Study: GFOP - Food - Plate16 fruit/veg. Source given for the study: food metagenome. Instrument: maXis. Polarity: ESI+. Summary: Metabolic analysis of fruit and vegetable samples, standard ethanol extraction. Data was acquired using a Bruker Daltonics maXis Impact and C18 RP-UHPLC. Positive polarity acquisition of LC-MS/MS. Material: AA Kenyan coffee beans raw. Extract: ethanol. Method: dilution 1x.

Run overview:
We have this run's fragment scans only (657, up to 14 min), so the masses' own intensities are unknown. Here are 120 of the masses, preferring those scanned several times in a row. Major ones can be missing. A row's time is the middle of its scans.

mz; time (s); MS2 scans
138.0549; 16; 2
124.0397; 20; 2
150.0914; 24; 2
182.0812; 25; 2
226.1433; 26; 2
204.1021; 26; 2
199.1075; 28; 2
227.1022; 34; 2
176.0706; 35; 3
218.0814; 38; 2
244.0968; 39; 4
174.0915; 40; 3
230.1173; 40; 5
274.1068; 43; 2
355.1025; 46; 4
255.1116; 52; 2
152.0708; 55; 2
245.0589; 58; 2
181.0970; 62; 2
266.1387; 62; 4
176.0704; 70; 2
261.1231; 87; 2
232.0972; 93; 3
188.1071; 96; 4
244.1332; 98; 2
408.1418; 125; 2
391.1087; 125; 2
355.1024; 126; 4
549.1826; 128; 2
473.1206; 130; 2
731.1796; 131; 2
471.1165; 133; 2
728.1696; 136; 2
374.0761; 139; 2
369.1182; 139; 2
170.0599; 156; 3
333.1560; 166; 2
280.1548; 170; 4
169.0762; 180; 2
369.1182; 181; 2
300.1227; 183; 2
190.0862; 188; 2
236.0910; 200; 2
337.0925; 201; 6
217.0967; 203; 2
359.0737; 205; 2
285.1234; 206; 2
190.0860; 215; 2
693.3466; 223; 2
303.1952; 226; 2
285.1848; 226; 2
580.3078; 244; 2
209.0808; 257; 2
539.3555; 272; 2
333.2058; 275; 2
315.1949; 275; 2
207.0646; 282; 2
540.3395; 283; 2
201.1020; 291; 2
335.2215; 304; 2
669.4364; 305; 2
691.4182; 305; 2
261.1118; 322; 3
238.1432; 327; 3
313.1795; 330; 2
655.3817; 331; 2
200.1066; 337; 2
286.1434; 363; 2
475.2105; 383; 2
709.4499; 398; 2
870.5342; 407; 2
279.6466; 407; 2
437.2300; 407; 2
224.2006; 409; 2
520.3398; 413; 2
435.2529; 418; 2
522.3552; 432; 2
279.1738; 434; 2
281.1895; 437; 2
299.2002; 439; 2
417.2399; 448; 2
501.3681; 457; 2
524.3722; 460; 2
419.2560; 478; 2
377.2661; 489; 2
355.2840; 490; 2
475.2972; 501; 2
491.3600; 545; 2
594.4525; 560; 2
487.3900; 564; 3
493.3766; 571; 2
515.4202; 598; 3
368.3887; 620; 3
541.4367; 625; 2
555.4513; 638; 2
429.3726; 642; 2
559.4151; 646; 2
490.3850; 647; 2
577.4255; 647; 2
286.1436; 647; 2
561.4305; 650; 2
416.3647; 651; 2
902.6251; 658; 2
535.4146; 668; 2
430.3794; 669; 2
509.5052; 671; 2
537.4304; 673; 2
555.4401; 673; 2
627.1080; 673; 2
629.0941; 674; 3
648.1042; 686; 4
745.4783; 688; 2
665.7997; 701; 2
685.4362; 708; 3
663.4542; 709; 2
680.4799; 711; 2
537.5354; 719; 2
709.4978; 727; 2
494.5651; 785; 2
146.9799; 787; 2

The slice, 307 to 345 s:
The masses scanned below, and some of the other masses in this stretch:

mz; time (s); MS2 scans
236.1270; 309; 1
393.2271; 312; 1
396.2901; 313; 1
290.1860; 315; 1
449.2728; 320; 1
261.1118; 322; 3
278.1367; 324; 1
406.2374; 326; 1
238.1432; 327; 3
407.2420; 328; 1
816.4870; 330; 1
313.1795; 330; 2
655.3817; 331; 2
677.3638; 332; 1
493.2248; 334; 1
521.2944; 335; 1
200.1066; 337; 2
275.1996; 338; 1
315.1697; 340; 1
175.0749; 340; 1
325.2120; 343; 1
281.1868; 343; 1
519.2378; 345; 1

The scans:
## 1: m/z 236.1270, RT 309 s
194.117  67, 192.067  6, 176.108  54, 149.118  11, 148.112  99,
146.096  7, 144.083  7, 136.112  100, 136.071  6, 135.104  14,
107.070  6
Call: Precursor loses C2H2O to 194.117. Formula candidates: C13H18NO3+, score 0.52. The first would be C13H17NO3 as [M+H]+. Assuming C13H18NO3+: fragments: 194.117 C11H16NO2+, 176.108 C11H14NO+, 148.112 C10H14N+, 146.096 C10H12N+, 136.112 C9H14N+, 107.070 C4H11O3+.

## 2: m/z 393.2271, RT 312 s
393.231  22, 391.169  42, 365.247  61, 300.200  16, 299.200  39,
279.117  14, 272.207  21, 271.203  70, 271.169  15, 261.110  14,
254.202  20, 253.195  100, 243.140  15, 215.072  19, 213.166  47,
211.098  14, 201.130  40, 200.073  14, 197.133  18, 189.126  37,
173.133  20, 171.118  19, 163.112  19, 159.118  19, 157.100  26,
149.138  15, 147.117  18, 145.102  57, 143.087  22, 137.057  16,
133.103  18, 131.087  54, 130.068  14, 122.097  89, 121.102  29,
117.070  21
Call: By mass alone: 173.133 C13H17+, 163.112 C11H15O+, 147.117 C11H15+, 145.102 C11H13+, 117.070 C9H9+.

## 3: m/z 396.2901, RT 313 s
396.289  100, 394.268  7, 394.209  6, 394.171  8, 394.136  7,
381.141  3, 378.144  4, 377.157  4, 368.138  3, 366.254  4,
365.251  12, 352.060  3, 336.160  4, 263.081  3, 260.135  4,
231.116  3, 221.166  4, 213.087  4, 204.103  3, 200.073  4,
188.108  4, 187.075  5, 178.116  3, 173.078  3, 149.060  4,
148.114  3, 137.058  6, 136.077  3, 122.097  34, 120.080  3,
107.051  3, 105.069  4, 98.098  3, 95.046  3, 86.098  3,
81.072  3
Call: Tentative composition C26H38NO2+.

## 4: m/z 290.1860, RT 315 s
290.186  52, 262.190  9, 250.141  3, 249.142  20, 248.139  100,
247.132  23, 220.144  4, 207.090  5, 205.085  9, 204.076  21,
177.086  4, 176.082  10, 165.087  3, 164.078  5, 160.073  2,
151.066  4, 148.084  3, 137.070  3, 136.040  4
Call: Precursor loses C3H6 to 248.139. Formula candidates: C16H24N3O2+, score 0.29.

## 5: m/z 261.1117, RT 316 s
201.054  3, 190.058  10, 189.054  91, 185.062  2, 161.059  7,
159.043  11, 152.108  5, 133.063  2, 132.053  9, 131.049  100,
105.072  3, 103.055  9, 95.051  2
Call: C15H17O4+; most likely C15H16O4 as [M+H]+. No structure assigned.
Peak formulas, by exact mass:
  103.055 = C8H7+
  131.049 = C9H7O+
  159.043 = C10H7O2+
  161.059 = C10H9O2+
  189.054 = C11H9O3+ (loss of C4H8O)
Possible structures (probability):
  Meranzin, COc1ccc2ccc(=O)oc2c1CC(O)C(C)(C)O as [M+H-H2O]+ (0.13)
  Isomeranzin, COc1ccc2ccc(=O)oc2c1CC(=O)C(C)C as [M+H]+ (0.09)
  Meranzin, COc1ccc2ccc(=O)oc2c1CC1OC1(C)C as [M+H]+ (0.08)
  other (0.70)

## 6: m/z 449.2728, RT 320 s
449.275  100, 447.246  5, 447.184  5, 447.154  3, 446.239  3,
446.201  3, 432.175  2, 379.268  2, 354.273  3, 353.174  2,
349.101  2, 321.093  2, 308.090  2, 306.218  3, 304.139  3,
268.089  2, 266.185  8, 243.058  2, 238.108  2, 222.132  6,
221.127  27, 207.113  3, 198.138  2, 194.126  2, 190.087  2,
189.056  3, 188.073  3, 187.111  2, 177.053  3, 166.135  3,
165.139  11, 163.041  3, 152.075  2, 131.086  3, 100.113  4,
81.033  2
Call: By mass alone: 165.139 C10H17N2+, 100.113 C6H14N+.

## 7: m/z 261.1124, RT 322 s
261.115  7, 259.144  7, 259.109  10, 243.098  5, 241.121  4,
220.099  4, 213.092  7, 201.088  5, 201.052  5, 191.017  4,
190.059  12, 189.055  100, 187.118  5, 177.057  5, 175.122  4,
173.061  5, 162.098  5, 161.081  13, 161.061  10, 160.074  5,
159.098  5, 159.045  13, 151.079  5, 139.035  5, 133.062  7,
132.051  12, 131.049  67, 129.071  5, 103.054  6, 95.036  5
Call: Tentatively Meranzin, COc1ccc2ccc(=O)oc2c1CC(O)C(C)(C)O (C15H18O5, [M+H-H2O]+). This ion alone may not settle the call.
Peak formulas, by exact mass:
  103.054 = C8H7+
  131.049 = C9H7O+
  161.081 = C7H13O4+
  173.061 = C11H9O2+ (loss of C4H8O2)
  189.055 = C11H9O3+ (loss of C4H8O)
  213.092 = C14H13O2+ (loss of CH4O2)

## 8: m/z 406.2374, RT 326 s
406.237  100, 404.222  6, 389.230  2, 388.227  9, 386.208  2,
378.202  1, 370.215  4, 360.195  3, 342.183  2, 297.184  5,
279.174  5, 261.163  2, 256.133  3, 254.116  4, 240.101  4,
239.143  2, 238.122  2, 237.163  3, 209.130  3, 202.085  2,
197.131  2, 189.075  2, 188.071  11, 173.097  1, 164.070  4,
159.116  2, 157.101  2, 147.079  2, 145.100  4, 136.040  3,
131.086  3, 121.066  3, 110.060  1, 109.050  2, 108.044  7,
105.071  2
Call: Tentative composition C26H32NO3+.
Peak formulas, by exact mass:
  105.071 = C8H9+
  108.044 = C6H6NO+
  110.060 = C6H8NO+
  121.066 = C8H9O+
  131.086 = C10H11+
  136.040 = C7H6NO2+
  157.101 = C12H13+
  173.097 = C12H13O+
  188.071 = C11H10NO2+
  237.163 = C18H21+
  238.122 = C16H16NO+
  239.143 = C17H19O+
  240.101 = C15H14NO2+
  256.133 = C16H18NO2+
  261.163 = C20H21+
  279.174 = C20H23O+
  360.195 = C24H26NO2+ (loss of C2H6O)
  388.227 = C26H30NO2+ (loss of H2O)
  406.237 = precursor
Possible structures for C26H31NO3 [M+H]+ (probability):
  CC(C=CC1=C(C)C(=O)CCC1(C)C)=CC=CC(C)=CC(=O)Nc1ccc(O)cc1 (0.15)
  C=C1CC(OC(=O)NC2=CC(=O)CC=C2)C2(C)CCC3=C4CCCC=C4CCC3C12 (0.04)
  other (0.81)

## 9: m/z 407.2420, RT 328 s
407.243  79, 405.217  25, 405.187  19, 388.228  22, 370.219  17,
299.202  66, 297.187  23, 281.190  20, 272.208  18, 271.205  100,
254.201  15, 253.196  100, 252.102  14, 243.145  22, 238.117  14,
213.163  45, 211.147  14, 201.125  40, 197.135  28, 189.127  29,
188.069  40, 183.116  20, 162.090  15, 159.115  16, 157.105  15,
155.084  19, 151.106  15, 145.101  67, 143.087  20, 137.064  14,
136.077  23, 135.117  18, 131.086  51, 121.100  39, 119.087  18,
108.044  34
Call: Tentative composition C23H35O6+.

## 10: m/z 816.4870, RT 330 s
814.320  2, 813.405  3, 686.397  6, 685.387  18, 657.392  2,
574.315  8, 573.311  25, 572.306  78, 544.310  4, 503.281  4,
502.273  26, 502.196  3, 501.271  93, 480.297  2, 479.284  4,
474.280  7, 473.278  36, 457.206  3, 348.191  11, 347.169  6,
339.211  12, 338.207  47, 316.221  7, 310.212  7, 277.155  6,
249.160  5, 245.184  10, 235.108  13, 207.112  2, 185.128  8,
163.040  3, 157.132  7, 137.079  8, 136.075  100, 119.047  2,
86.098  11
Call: C41H66N7O10+; most likely C41H65N7O10 as [M+H]+. No structure assigned.
Peak formulas, by exact mass:
  136.075 = C8H10NO+
  185.128 = C9H17N2O2+
  235.108 = C12H15N2O3+
  249.160 = C14H21N2O2+
  277.155 = C15H21N2O3+
  310.212 = C16H28N3O3+
  338.207 = C17H28N3O4+
  348.191 = C18H26N3O4+

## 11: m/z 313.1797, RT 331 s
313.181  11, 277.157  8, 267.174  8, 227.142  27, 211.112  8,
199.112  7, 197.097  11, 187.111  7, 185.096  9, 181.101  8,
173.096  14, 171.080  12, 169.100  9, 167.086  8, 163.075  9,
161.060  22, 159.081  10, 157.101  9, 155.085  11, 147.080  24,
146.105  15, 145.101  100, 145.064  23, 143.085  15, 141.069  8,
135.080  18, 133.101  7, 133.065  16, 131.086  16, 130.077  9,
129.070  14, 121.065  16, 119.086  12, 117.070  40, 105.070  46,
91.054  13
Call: Ion formula C20H25O3+; adduct and structure open.
Peak formulas, by exact mass:
  91.054 = C7H7+
  105.070 = C8H9+
  117.070 = C9H9+
  119.086 = C9H11+
  121.065 = C8H9O+
  129.070 = C10H9+
  131.086 = C10H11+
  133.065 = C9H9O+
  133.101 = C10H13+
  135.080 = C9H11O+
  143.085 = C11H11+
  145.064 = C10H9O+
  145.101 = C11H13+
  147.080 = C10H11O+
  155.085 = C12H11+
  157.101 = C12H13+
  159.081 = C11H11O+
  161.060 = C10H9O2+
  163.075 = C10H11O2+
  167.086 = C13H11+
  169.100 = C13H13+
  171.080 = C12H11O+
  173.096 = C12H13O+
  181.101 = C14H13+
  185.096 = C13H13O+
  187.111 = C13H15O+
  197.097 = C14H13O+
  199.112 = C14H15O+
  211.112 = C15H15O+
  267.174 = C19H23O+ (loss of CH2O2)
  313.181 = precursor
Possible structures for C20H24O3 [M+H]+ (probability):
  C#CC1(O)CCC2C3CC(=O)C4=CC(=O)CCC4C3CCC21C (0.27)
  trenbolone acetate, CC(=O)OC1CCC2C3CCC4=CC(=O)CCC4=C3C=CC12C (0.09)
  C#CC1(O)CCC2C3CCC45CC(=O)CCC4(O5)C3=CCC21C (0.07)
  other (0.57)

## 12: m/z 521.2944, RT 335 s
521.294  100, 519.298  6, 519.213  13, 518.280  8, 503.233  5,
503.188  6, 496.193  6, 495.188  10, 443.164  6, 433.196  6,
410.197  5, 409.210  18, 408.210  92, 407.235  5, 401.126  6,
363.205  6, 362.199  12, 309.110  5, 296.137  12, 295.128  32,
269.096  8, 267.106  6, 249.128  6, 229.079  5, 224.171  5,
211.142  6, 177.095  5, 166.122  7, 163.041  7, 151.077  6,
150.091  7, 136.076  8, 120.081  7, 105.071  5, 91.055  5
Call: By mass alone: 136.076 C8H10NO+, 120.081 C8H10N+.

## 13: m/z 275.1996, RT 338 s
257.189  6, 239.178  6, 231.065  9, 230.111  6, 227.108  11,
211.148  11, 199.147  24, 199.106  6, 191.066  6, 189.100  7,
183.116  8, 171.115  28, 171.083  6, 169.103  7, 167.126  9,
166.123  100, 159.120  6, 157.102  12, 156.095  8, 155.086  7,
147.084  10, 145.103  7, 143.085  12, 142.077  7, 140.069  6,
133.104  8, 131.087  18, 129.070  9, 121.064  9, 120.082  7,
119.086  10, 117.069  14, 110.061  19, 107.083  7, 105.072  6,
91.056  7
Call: Tentative composition C18H27O2+. Much of the strong signal is not assigned to this ion.

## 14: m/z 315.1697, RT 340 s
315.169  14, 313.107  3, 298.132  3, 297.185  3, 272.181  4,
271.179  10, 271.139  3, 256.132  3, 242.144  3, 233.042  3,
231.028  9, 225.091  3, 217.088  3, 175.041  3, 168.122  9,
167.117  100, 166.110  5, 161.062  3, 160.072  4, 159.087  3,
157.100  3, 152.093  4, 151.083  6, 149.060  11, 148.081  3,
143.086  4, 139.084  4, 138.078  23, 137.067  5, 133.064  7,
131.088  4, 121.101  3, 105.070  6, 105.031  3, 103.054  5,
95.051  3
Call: By mass alone: 105.070 C8H9+, 103.054 C8H7+.

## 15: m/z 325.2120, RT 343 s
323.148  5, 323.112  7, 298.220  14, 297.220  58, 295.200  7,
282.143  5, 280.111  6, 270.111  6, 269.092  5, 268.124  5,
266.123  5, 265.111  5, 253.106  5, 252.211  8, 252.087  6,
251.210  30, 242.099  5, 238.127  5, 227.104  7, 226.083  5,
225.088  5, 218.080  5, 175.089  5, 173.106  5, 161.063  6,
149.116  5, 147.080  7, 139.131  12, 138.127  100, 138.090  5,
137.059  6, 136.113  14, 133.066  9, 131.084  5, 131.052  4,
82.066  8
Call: Tentative composition C17H29N2O4+.

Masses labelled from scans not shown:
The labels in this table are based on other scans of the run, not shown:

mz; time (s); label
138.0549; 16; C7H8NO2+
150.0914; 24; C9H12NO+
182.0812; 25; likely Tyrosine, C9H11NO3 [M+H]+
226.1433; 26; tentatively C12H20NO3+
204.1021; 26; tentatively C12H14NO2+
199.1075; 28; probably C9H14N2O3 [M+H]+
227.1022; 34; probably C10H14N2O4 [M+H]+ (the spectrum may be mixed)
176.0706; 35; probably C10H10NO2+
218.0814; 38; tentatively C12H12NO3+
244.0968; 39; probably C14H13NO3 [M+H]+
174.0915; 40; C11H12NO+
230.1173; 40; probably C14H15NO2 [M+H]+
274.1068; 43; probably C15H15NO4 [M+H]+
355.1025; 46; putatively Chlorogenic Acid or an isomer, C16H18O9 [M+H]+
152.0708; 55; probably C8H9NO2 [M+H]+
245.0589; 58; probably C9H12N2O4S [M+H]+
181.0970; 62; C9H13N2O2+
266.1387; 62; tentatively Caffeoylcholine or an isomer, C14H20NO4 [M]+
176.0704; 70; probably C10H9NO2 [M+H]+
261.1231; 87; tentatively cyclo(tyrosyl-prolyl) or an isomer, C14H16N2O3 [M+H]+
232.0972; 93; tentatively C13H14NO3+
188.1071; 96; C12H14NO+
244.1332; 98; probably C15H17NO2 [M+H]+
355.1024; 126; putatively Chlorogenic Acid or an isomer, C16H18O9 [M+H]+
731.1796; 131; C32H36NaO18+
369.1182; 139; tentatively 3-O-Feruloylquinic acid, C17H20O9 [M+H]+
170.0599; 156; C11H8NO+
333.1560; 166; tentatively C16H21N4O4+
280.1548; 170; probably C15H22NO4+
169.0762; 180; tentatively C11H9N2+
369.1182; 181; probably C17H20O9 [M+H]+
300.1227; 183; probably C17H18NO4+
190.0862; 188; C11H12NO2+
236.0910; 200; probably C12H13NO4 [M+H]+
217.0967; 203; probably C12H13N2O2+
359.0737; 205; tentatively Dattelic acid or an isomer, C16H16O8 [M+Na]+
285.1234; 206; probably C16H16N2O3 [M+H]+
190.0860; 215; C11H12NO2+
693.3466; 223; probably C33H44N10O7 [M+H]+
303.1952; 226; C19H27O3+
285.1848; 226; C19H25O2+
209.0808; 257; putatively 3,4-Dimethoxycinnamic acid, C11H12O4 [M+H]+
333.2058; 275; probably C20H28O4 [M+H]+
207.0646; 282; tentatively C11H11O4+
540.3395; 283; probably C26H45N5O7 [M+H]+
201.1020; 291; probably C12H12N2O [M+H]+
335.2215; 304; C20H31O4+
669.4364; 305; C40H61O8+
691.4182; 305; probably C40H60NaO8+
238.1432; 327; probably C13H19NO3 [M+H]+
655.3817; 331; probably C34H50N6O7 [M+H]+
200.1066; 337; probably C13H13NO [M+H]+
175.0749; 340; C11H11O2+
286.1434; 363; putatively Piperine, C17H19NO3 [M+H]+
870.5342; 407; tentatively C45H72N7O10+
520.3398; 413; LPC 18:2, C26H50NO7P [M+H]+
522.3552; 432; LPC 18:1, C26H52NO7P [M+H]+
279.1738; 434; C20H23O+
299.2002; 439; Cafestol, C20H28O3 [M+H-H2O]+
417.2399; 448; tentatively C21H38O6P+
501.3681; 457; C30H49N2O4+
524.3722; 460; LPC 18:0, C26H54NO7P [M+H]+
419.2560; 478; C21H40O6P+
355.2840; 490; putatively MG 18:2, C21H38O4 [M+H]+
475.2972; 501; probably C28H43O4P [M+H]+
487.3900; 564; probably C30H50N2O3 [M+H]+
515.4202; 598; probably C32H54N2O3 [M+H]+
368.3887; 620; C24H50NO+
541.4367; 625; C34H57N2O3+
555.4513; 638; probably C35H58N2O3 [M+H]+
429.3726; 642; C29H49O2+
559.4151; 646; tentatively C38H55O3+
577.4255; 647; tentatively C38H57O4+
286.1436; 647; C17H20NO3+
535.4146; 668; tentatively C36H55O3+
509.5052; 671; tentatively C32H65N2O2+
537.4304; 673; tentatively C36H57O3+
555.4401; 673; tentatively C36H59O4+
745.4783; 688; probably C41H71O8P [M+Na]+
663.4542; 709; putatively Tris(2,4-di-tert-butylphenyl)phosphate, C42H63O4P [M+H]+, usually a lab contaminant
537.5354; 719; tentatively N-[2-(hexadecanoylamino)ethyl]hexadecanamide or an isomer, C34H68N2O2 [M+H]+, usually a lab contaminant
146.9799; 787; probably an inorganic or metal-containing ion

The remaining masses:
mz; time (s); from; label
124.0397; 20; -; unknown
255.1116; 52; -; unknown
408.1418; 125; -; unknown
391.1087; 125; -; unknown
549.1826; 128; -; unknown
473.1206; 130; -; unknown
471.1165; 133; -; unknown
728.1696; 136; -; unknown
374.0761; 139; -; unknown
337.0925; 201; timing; probably [M+H]+ of the molecule that gives 359.0737 (tentatively Dattelic acid or an isomer)
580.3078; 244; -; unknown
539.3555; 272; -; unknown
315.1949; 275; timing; probably [M+H-H2O]+ of the molecule that gives 333.2058 (C20H28O4)
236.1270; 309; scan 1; unknown
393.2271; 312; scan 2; unknown
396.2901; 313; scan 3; tentatively C26H38NO2+
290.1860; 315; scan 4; unknown
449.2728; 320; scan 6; unknown
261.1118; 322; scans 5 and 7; tentatively Meranzin, C15H18O5 [M+H-H2O]+
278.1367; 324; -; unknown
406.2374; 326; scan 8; tentatively C26H32NO3+
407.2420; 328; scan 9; tentatively C23H35O6+
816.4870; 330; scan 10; probably C41H65N7O10 [M+H]+
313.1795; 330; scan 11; C20H25O3+
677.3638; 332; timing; probably [M+Na]+ of the molecule that gives 655.3817 (C34H50N6O7)
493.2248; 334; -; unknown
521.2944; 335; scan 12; unknown
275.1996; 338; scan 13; tentatively C18H27O2+ (the spectrum may be mixed)
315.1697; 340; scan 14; unknown
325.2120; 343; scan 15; tentatively C17H29N2O4+
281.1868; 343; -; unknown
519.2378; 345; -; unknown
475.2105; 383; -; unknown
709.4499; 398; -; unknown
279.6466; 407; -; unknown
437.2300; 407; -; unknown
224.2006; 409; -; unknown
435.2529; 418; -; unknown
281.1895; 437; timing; probably [M+H-2H2O]+ of the molecule that gives 299.2002 (Cafestol)
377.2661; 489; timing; probably [M+Na]+ of the molecule that gives 355.2840 (putatively MG 18:2)
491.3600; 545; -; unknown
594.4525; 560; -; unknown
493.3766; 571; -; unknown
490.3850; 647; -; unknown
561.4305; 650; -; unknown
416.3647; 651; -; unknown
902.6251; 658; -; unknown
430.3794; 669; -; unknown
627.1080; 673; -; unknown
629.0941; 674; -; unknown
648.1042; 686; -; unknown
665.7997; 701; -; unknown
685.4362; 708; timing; probably [M+Na]+ of the molecule that gives 663.4542 (putatively Tris(2,4-di-tert-butylphenyl)phosphate), usually a lab contaminant
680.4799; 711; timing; probably [M+NH4]+ of the molecule that gives 663.4542 (putatively Tris(2,4-di-tert-butylphenyl)phosphate), usually a lab contaminant
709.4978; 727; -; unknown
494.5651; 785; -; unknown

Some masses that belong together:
- At 205 s, 2 masses probably come from one molecule, tentatively Dattelic acid or an isomer (C16H16O8): 359.0737 [M+Na]+ and 337.0925 [M+H]+.
- At 275 s, 2 masses probably come from one molecule, C20H28O4: 333.2058 [M+H]+ and 315.1949 [M+H-H2O]+.
- At 331 s, 2 masses probably come from one molecule, C34H50N6O7: 655.3817 [M+H]+ and 677.3638 [M+Na]+.
- At 439 s, 2 masses probably come from one molecule, Cafestol (C20H28O3): 299.2002 [M+H-H2O]+ and 281.1895 [M+H-2H2O]+.
- At 490 s, 2 masses probably come from one molecule, putatively MG 18:2 (C21H38O4): 355.2840 [M+H]+ and 377.2661 [M+Na]+.
- At 709 s, 3 masses probably come from one molecule, putatively Tris(2,4-di-tert-butylphenyl)phosphate (C42H63O4P), usually a lab contaminant: 663.4542 [M+H]+, 685.4362 [M+Na]+ and 680.4799 [M+NH4]+.